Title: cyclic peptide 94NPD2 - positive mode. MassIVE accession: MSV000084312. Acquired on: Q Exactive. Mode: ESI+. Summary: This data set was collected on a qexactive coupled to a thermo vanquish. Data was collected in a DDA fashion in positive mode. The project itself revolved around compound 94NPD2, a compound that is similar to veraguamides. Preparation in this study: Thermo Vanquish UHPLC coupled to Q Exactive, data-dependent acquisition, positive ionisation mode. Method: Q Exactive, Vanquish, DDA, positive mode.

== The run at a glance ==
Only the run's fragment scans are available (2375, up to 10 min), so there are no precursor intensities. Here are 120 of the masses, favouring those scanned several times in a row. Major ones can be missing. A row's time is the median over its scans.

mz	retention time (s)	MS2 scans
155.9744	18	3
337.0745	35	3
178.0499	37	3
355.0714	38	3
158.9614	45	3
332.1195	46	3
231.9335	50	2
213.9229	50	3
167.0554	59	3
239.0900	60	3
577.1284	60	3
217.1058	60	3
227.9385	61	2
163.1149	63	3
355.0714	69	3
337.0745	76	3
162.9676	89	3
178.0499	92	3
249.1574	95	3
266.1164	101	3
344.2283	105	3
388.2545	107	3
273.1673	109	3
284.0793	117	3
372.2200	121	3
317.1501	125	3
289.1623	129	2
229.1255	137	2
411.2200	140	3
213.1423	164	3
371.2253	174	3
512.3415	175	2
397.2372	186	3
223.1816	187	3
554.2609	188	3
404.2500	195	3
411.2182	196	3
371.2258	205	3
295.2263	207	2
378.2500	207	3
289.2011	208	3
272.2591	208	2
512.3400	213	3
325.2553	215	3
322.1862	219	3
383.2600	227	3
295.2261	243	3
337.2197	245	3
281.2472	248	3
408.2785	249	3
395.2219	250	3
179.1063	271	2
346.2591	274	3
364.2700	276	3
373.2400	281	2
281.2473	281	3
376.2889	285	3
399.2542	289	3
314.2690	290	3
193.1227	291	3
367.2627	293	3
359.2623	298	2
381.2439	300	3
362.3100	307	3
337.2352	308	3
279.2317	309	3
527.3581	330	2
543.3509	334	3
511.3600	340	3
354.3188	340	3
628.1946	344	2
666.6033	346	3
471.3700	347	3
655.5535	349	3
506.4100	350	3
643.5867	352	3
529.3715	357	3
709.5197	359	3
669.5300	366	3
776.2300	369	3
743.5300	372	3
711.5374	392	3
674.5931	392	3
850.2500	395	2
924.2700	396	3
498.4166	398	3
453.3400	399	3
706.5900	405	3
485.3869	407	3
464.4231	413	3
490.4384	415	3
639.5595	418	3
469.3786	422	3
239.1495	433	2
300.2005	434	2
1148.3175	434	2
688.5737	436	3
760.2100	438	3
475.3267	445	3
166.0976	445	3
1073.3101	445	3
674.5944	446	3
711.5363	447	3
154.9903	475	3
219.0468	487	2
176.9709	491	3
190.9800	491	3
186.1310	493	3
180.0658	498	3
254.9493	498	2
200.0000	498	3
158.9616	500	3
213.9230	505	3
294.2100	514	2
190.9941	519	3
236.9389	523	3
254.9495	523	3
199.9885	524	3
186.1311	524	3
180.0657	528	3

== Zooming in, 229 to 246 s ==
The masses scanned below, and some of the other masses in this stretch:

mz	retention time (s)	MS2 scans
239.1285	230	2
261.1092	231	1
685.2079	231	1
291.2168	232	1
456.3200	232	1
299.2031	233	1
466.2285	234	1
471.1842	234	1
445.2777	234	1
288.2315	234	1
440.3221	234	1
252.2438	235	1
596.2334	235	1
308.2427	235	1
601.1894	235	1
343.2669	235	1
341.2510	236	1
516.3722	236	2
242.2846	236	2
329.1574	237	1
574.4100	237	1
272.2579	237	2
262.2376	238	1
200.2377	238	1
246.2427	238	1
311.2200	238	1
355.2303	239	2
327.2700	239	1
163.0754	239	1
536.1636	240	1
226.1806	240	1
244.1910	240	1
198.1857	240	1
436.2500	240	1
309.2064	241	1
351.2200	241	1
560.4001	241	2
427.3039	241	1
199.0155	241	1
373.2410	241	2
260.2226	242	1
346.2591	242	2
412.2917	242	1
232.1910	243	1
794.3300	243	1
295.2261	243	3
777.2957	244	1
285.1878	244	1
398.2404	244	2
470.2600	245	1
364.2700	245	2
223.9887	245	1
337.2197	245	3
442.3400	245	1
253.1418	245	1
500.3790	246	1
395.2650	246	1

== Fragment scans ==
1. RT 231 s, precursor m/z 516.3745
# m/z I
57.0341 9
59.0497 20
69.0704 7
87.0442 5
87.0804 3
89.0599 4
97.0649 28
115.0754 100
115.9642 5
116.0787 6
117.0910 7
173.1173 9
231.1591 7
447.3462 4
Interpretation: Tentative composition C24H54NO10+. The call may need more than this one scan.
Fragment ions:
- 57.0341 C3H5O+
- 59.0497 C3H7O+
- 69.0704 C5H9+
- 87.0442 C4H7O2+
- 97.0649 C6H9O+
- 115.0754 C6H11O2+
- 117.0910 C6H13O2+
- 173.1173 C9H17O3+
- 231.1591 C12H23O4+

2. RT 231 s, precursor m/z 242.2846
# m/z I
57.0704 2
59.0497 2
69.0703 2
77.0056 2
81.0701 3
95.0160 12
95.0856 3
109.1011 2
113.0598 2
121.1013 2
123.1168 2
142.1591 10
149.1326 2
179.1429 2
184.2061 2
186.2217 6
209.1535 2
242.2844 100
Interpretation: Tentative composition C16H36N+.

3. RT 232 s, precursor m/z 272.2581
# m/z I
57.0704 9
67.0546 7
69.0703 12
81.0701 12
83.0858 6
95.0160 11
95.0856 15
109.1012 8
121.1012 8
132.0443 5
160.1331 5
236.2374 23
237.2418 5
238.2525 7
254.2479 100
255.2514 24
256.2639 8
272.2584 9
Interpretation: Formula only (level 4): C16H33NO2, [M+H]+.
Fragment ions:
- 57.0704 C4H9+
- 67.0546 C5H7+
- 69.0703 C5H9+
- 81.0701 C6H9+
- 83.0858 C6H11+
- 95.0856 C7H11+
- 109.1012 C8H13+
- 121.1012 C9H13+
- 160.1331 C8H18NO2+
- 236.2374 C16H30N+ (loss of 2 H2O)
- 254.2479 C16H32NO+ (loss of H2O)
- 272.2584 precursor

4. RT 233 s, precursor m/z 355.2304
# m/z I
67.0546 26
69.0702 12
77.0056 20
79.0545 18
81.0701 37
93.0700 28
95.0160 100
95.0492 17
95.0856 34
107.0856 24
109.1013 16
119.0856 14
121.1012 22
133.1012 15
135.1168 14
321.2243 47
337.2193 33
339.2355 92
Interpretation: Losses from the precursor: H2O to 337.2193. Tentative formulas, best first: C20H35O3S+ 0.73. If C20H35O3S+: fragment formulas: 337.2193 C20H33O2S+, 135.1168 C10H15+, 133.1012 C10H13+, 121.1012 C9H13+, 119.0856 C9H11+, 109.1013 C8H13+, 107.0856 C8H11+, 95.0856 C7H11+, 95.0492 C6H7O+, 95.0160 C2H7O2S+, 93.0700 C7H9+, 81.0701 C6H9+, 79.0545 C6H7+, 77.0056 C2H5OS+, 69.0702 C5H9+, 67.0546 C5H7+.

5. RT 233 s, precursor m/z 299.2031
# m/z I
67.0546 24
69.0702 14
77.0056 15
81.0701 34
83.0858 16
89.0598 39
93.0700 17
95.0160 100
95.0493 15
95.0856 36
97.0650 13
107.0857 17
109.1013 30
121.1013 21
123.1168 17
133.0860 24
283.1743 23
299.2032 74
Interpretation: Fragments with one fitting formula: 123.1168 C9H15+, 121.1013 C9H13+, 109.1013 C8H13+, 107.0857 C8H11+, 95.0856 C7H11+, 93.0700 C7H9+, 89.0598 C4H9O2+, 83.0858 C6H11+, 81.0701 C6H9+, 69.0702 C5H9+, 67.0546 C5H7+.

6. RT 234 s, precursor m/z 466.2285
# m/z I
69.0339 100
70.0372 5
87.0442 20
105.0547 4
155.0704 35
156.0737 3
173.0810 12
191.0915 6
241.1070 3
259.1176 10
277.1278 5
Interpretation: Tentatively CC(O)CC(=O)OC(C)CC(=O)OC(C)CC(=O)OC(C)CC(=O)OC(C)CC(=O)O (C20H32O11, [M+NH4]+). Likely class: Carboxylic acids and derivatives.
Fragment ions:
- 69.0339 C4H5O+
- 87.0442 C4H7O2+
- 105.0547 C4H9O3+
- 155.0704 C8H11O3+
- 173.0810 C8H13O4+
- 191.0915 C8H15O5+
- 259.1176 C12H19O6+
- 277.1278 C12H21O7+
Ranked candidates for C20H32O11 [M+NH4]+:
- CC(O)CC(=O)OC(C)CC(=O)OC(C)CC(=O)OC(C)CC(=O)OC(C)CC(=O)O 68%
- not listed 32%

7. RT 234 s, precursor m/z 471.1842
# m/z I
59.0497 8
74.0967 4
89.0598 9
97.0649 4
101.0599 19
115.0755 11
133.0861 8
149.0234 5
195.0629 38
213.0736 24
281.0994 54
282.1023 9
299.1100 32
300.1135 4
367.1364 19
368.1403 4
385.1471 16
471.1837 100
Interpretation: Comes out with scan 6, and together they fit one molecule, C20H32O11, as [M+NH4]+ there and [M+Na]+ here. [M+Na]+ of C20H32O11, probably CC(O)CC(=O)OC(C)CC(=O)OC(C)CC(=O)OC(C)CC(=O)OC(C)CC(=O)O. Likely class: Carboxylic acids and derivatives.
Fragment ions:
- 59.0497 C3H7O+
- 89.0598 C4H9O2+
- 97.0649 C6H9O+
- 101.0599 C5H9O2+
- 115.0755 C6H11O2+
- 133.0861 C6H13O3+ (piece *C(C)OC(=O)CC(C)O)
- 149.0234 C8H5O3+
- 195.0629 C8H12NaO4+
- 213.0736 C8H14NaO5+
- 281.0994 C12H18NaO6+
- 299.1100 C12H20NaO7+
- 367.1364 C16H24NaO8+
- 385.1471 C16H26NaO9+ (loss of C4H6O2)
- 471.1837 precursor
Ranked candidates for C20H32O11 [M+Na]+:
- CC(O)CC(=O)OC(C)CC(=O)OC(C)CC(=O)OC(C)CC(=O)OC(C)CC(=O)O 74%
- not listed 26%

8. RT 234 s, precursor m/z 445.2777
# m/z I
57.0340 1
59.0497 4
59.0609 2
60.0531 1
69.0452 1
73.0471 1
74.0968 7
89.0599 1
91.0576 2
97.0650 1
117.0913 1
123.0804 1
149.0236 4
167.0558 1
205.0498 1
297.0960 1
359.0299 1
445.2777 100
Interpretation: Composition C21H42NaO8+; not identified further. Another ion of the same compound would help confirm this.

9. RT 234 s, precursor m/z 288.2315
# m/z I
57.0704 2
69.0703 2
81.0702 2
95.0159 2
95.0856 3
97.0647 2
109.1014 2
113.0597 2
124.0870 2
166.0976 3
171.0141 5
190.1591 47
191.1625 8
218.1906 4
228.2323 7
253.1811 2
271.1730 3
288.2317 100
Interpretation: Tentative composition C19H30NO+.
Fragment ions:
- 69.0703 C5H9+
- 81.0702 C6H9+
- 95.0856 C7H11+
- 97.0647 C6H9O+
- 109.1014 C8H13+
- 190.1591 C13H20N+ (loss of C6H10O)
- 218.1906 C15H24N+ (loss of C4H6O)
- 288.2317 precursor

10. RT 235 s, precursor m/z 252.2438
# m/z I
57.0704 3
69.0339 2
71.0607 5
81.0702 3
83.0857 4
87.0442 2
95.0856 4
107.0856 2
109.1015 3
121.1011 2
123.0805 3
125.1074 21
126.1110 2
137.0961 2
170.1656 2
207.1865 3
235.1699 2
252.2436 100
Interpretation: Losses from the precursor: C2H7N to 207.1865. Fragments with one fitting formula: 125.1074 C7H13N2+, 121.1011 C9H13+, 109.1015 C8H13+, 107.0856 C8H11+, 95.0856 C7H11+, 83.0857 C6H11+, 81.0702 C6H9+, 71.0607 C3H7N2+, 57.0704 C4H9+. Tentative formulas, best first: C15H30N3+ 0.31.

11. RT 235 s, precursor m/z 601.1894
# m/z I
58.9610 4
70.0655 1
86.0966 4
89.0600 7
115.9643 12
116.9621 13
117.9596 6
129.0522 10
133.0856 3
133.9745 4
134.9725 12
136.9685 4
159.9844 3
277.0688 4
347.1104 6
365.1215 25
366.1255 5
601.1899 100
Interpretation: Fragments with one fitting formula: 89.0600 C4H9O2+, 86.0966 C5H12N+, 70.0655 C4H8N+.

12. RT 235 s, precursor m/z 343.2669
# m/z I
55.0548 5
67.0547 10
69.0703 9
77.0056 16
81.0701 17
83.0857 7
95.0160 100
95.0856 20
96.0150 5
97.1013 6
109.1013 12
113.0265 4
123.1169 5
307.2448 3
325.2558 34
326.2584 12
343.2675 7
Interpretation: Tentative composition C20H39O2S+.
Fragment ions:
- 55.0548 C4H7+
- 67.0547 C5H7+
- 69.0703 C5H9+
- 77.0056 C2H5OS+
- 81.0701 C6H9+
- 83.0857 C6H11+
- 95.0160 C2H7O2S+
- 95.0856 C7H11+
- 97.1013 C7H13+
- 109.1013 C8H13+
- 123.1169 C9H15+
- 325.2558 C20H37OS+ (loss of H2O)
- 343.2675 precursor
Ranked candidates for C20H38O2S [M+H]+:
- CCCCCC=CCC=CCCCCCCCCS(=O)CCO (in silico) 16%
- not listed 84%

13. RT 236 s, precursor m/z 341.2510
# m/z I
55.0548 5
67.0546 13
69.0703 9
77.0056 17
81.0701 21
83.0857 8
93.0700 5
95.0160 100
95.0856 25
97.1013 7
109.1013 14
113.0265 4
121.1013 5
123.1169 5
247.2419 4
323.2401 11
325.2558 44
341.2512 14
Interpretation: Losses from the precursor: H2O to 323.2401. Tentative formulas, best first: C20H37O2S+ 0.71. If C20H37O2S+: fragment formulas: 323.2401 C20H35OS+, 123.1169 C9H15+, 121.1013 C9H13+, 109.1013 C8H13+, 97.1013 C7H13+, 95.0856 C7H11+, 95.0160 C2H7O2S+, 93.0700 C7H9+, 83.0857 C6H11+, 81.0701 C6H9+, 77.0056 C2H5OS+, 69.0703 C5H9+, 67.0546 C5H7+, 55.0548 C4H7+.

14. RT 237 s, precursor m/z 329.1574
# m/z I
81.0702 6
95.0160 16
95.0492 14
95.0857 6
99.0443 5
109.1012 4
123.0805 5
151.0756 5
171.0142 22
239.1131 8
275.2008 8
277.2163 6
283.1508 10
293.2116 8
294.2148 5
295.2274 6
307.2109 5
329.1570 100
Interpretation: Tentative composition C14H26NaO7+. The call may need more than this one scan.
Fragment ions:
- 81.0702 C6H9+
- 95.0492 C6H7O+
- 95.0857 C7H11+
- 99.0443 C5H7O2+
- 109.1012 C8H13+
- 123.0805 C8H11O+
- 151.0756 C9H11O2+
- 239.1131 C9H19O7+ (loss of C5H7Na)
- 283.1508 C13H24NaO5+ (loss of CH2O2)
- 329.1570 precursor

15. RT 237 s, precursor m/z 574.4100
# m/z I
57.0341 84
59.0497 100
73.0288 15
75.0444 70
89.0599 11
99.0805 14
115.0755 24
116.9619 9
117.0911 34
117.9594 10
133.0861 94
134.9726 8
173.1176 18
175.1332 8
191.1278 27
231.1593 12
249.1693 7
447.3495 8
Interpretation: Fragments with one fitting formula: 89.0599 C4H9O2+, 75.0444 C3H7O2+, 73.0288 C3H5O2+, 59.0497 C3H7O+, 57.0341 C3H5O+.

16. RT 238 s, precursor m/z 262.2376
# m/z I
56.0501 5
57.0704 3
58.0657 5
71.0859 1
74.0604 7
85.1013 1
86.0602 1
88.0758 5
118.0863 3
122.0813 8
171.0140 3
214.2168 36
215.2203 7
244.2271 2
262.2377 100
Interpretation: Tentatively N,N-bis(2-hydroxyethyl)decan-1-amine oxide, CCCCCCCCCC[N+]([O-])(CCO)CCO or a related isomer (C14H31NO3, [M+H]+).
Fragment ions:
- 56.0501 C3H6N+
- 57.0704 C4H9+
- 58.0657 C3H8N+
- 74.0604 C3H8NO+
- 88.0758 C4H10NO+
- 118.0863 C5H12NO2+
- 122.0813 C4H12NO3+
- 214.2168 C13H28NO+ (loss of CH4O2)
- 244.2271 C14H30NO2+ (loss of H2O)
- 262.2377 precursor

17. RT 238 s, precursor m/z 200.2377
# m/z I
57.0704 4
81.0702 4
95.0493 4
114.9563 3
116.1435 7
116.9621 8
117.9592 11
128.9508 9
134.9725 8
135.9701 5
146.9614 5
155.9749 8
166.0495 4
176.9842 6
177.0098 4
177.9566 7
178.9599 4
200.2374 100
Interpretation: Tentative composition C13H30N+.

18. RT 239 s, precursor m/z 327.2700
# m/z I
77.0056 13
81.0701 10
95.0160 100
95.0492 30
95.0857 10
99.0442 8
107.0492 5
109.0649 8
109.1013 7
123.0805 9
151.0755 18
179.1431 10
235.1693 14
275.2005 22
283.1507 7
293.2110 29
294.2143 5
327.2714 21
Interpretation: Fragments with one fitting formula: 109.1013 C8H13+, 95.0857 C7H11+, 81.0701 C6H9+.

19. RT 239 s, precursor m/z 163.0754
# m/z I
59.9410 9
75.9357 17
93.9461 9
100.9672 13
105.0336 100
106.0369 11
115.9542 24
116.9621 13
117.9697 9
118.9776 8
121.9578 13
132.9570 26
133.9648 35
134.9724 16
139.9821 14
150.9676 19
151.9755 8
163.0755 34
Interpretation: Tentative composition C10H11O2+. Possibly formed in the source. Some main peaks are unassigned, so the spectrum may be mixed.

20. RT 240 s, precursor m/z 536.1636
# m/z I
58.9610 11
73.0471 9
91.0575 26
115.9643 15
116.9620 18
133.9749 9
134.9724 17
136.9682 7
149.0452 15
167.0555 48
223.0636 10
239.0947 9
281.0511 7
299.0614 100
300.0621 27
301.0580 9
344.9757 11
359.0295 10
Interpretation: Reads as siloxane background ion.

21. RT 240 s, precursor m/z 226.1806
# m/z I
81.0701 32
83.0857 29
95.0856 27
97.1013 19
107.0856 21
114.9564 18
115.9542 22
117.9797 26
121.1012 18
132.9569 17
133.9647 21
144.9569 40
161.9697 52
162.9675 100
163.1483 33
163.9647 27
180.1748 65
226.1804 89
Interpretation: Tentative composition C13H24NO2+. Some main peaks are unassigned, so the spectrum may be mixed.

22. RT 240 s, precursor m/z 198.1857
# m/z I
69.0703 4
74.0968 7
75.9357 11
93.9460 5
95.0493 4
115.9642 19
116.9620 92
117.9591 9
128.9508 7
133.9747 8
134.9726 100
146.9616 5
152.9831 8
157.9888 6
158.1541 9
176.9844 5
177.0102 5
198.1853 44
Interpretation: Tentative composition C12H24NO+. Some main peaks are unassigned, so the spectrum may be mixed.

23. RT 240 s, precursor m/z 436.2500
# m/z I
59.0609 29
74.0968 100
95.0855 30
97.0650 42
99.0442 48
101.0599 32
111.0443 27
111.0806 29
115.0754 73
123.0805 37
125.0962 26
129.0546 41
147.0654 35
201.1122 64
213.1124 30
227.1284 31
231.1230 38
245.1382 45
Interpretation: Fragments with one fitting formula: 95.0855 C7H11+, 74.0968 C4H12N+, 59.0609 C2H7N2+.

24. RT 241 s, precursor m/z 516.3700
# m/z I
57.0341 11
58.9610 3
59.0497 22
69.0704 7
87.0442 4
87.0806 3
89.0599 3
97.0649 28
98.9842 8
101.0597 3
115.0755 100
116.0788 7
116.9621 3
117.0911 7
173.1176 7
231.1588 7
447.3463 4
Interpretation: Tentative formulas, best first: C31H50NO5+ 0.51. If C31H50NO5+: peaks explained: 231.1588 C12H23O4+, 173.1176 C9H17O3+, 117.0911 C6H13O2+, 115.0755 C6H11O2+, 97.0649 C6H9O+, 69.0704 C5H9+, 59.0497 C3H7O+, 57.0341 C3H5O+.

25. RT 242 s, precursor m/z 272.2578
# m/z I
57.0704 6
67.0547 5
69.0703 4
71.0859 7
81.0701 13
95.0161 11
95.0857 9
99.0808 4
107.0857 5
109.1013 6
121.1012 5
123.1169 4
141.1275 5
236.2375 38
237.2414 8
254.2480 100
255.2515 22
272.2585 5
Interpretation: Ion C16H34NO2+, likely [M+H]+ of C16H33NO2; structure open.
Fragment ions:
- 57.0704 C4H9+
- 67.0547 C5H7+
- 69.0703 C5H9+
- 71.0859 C5H11+
- 81.0701 C6H9+
- 95.0857 C7H11+
- 99.0808 C6H11O+
- 107.0857 C8H11+
- 109.1013 C8H13+
- 121.1012 C9H13+
- 141.1275 C9H17O+
- 236.2375 C16H30N+ (loss of 2 H2O)
- 254.2480 C16H32NO+ (loss of H2O)
- 272.2585 precursor

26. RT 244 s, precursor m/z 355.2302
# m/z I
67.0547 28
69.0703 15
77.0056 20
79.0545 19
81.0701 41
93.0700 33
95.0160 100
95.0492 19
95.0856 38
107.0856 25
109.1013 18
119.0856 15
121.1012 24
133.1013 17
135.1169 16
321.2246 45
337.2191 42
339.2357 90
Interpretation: Losses from the precursor: H2O to 337.2191. Tentative formulas, best first: C20H35O3S+ 0.74. If C20H35O3S+: fragments: 337.2191 C20H33O2S+, 135.1169 C10H15+, 133.1013 C10H13+, 121.1012 C9H13+, 119.0856 C9H11+, 109.1013 C8H13+, 107.0856 C8H11+, 95.0856 C7H11+, 95.0492 C6H7O+, 95.0160 C2H7O2S+, 93.0700 C7H9+, 81.0701 C6H9+, 79.0545 C6H7+, 77.0056 C2H5OS+, 69.0703 C5H9+, 67.0547 C5H7+.

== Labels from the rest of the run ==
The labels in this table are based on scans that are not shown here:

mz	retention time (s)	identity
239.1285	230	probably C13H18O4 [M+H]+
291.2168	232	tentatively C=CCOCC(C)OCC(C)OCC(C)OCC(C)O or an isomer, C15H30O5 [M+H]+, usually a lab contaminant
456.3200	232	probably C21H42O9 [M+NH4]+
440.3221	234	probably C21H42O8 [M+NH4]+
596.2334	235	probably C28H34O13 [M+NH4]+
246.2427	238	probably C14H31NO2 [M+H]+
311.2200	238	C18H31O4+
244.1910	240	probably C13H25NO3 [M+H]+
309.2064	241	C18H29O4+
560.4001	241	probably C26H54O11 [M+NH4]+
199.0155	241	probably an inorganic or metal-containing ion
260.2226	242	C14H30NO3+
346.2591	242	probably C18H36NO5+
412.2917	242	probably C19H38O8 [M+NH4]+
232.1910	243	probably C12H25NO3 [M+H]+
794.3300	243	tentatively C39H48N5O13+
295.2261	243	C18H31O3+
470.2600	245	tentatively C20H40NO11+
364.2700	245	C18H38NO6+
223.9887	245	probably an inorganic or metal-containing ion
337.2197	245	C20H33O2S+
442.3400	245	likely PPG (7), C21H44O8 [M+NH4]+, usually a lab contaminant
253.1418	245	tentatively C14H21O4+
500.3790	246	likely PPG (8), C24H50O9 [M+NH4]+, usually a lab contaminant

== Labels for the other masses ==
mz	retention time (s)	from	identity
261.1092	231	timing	probably [M+Na]+ of the molecule that gives 239.1285 (C13H18O4)
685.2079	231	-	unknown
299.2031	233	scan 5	unknown
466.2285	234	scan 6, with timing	probably [M+NH4]+ of the molecule that gives 471.1842 (C20H32O11)
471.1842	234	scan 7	likely CC(O)CC(=O)OC(C)CC(=O)OC(C)CC(=O)OC(C)CC(=O)OC(C)CC(=O)O, C20H32O11 [M+Na]+
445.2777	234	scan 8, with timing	probably [M+Na]+ of the molecule that gives 440.3221 (C21H42O8)
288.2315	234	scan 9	tentatively C19H30NO+
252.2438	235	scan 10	unknown
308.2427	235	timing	probably [M+NH4]+ of the molecule that gives 291.2168 (tentatively C=CCOCC(C)OCC(C)OCC(C)OCC(C)O or an isomer), usually a lab contaminant
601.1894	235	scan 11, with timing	probably [M+Na]+ of the molecule that gives 596.2334 (C28H34O13)
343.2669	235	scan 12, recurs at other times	tentatively C20H39O2S+ (perhaps background, or a peak's tail)
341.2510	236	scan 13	unknown
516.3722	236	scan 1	tentatively C24H54NO10+
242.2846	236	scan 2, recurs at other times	tentatively C16H36N+ (perhaps background, or a peak's tail)
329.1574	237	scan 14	tentatively C14H26NaO7+
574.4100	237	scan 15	unknown
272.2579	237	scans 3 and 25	probably C16H33NO2 [M+H]+
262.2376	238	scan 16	tentatively N,N-bis(2-hydroxyethyl)decan-1-amine oxide or an isomer, C14H31NO3 [M+H]+, usually a lab contaminant
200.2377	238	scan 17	tentatively C13H30N+
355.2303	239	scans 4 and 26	unknown
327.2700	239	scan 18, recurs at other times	unknown (perhaps background, or a peak's tail)
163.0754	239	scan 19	tentatively C10H11O2+ (the spectrum may be mixed)
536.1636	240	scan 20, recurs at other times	probably a siloxane background ion (perhaps background, or a peak's tail)
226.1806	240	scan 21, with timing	probably [M+H-H2O]+ of the molecule that gives 244.1910 (C13H25NO3)
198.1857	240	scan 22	tentatively C12H24NO+ (the spectrum may be mixed)
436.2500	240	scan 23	unknown
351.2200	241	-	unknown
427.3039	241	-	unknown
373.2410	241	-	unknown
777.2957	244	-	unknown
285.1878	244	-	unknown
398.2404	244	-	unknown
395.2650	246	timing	probably [M+H]+ of the molecule that gives 412.2917 (C19H38O8)

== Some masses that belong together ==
- At 230 s, 2 masses probably come from one molecule, C13H18O4: 239.1285 [M+H]+ and 261.1092 [M+Na]+.
- At 232 s, 2 masses probably come from one molecule, tentatively C=CCOCC(C)OCC(C)OCC(C)OCC(C)O or an isomer (C15H30O5), usually a lab contaminant: 291.2168 [M+H]+ and 308.2427 [M+NH4]+.
- At 234 s, 2 masses probably come from one molecule, likely CC(O)CC(=O)OC(C)CC(=O)OC(C)CC(=O)OC(C)CC(=O)OC(C)CC(=O)O (C20H32O11): 471.1842 [M+Na]+ and 466.2285 [M+NH4]+.
- At 234 s, 2 masses probably come from one molecule, C21H42O8: 440.3221 [M+NH4]+ and 445.2777 [M+Na]+.
- At 235 s, 2 masses probably come from one molecule, C28H34O13: 596.2334 [M+NH4]+ and 601.1894 [M+Na]+.
- At 240 s, 2 masses probably come from one molecule, C13H25NO3: 244.1910 [M+H]+ and 226.1806 [M+H-H2O]+.
- At 242 s, 2 masses probably come from one molecule, C19H38O8: 412.2917 [M+NH4]+ and 395.2650 [M+H]+.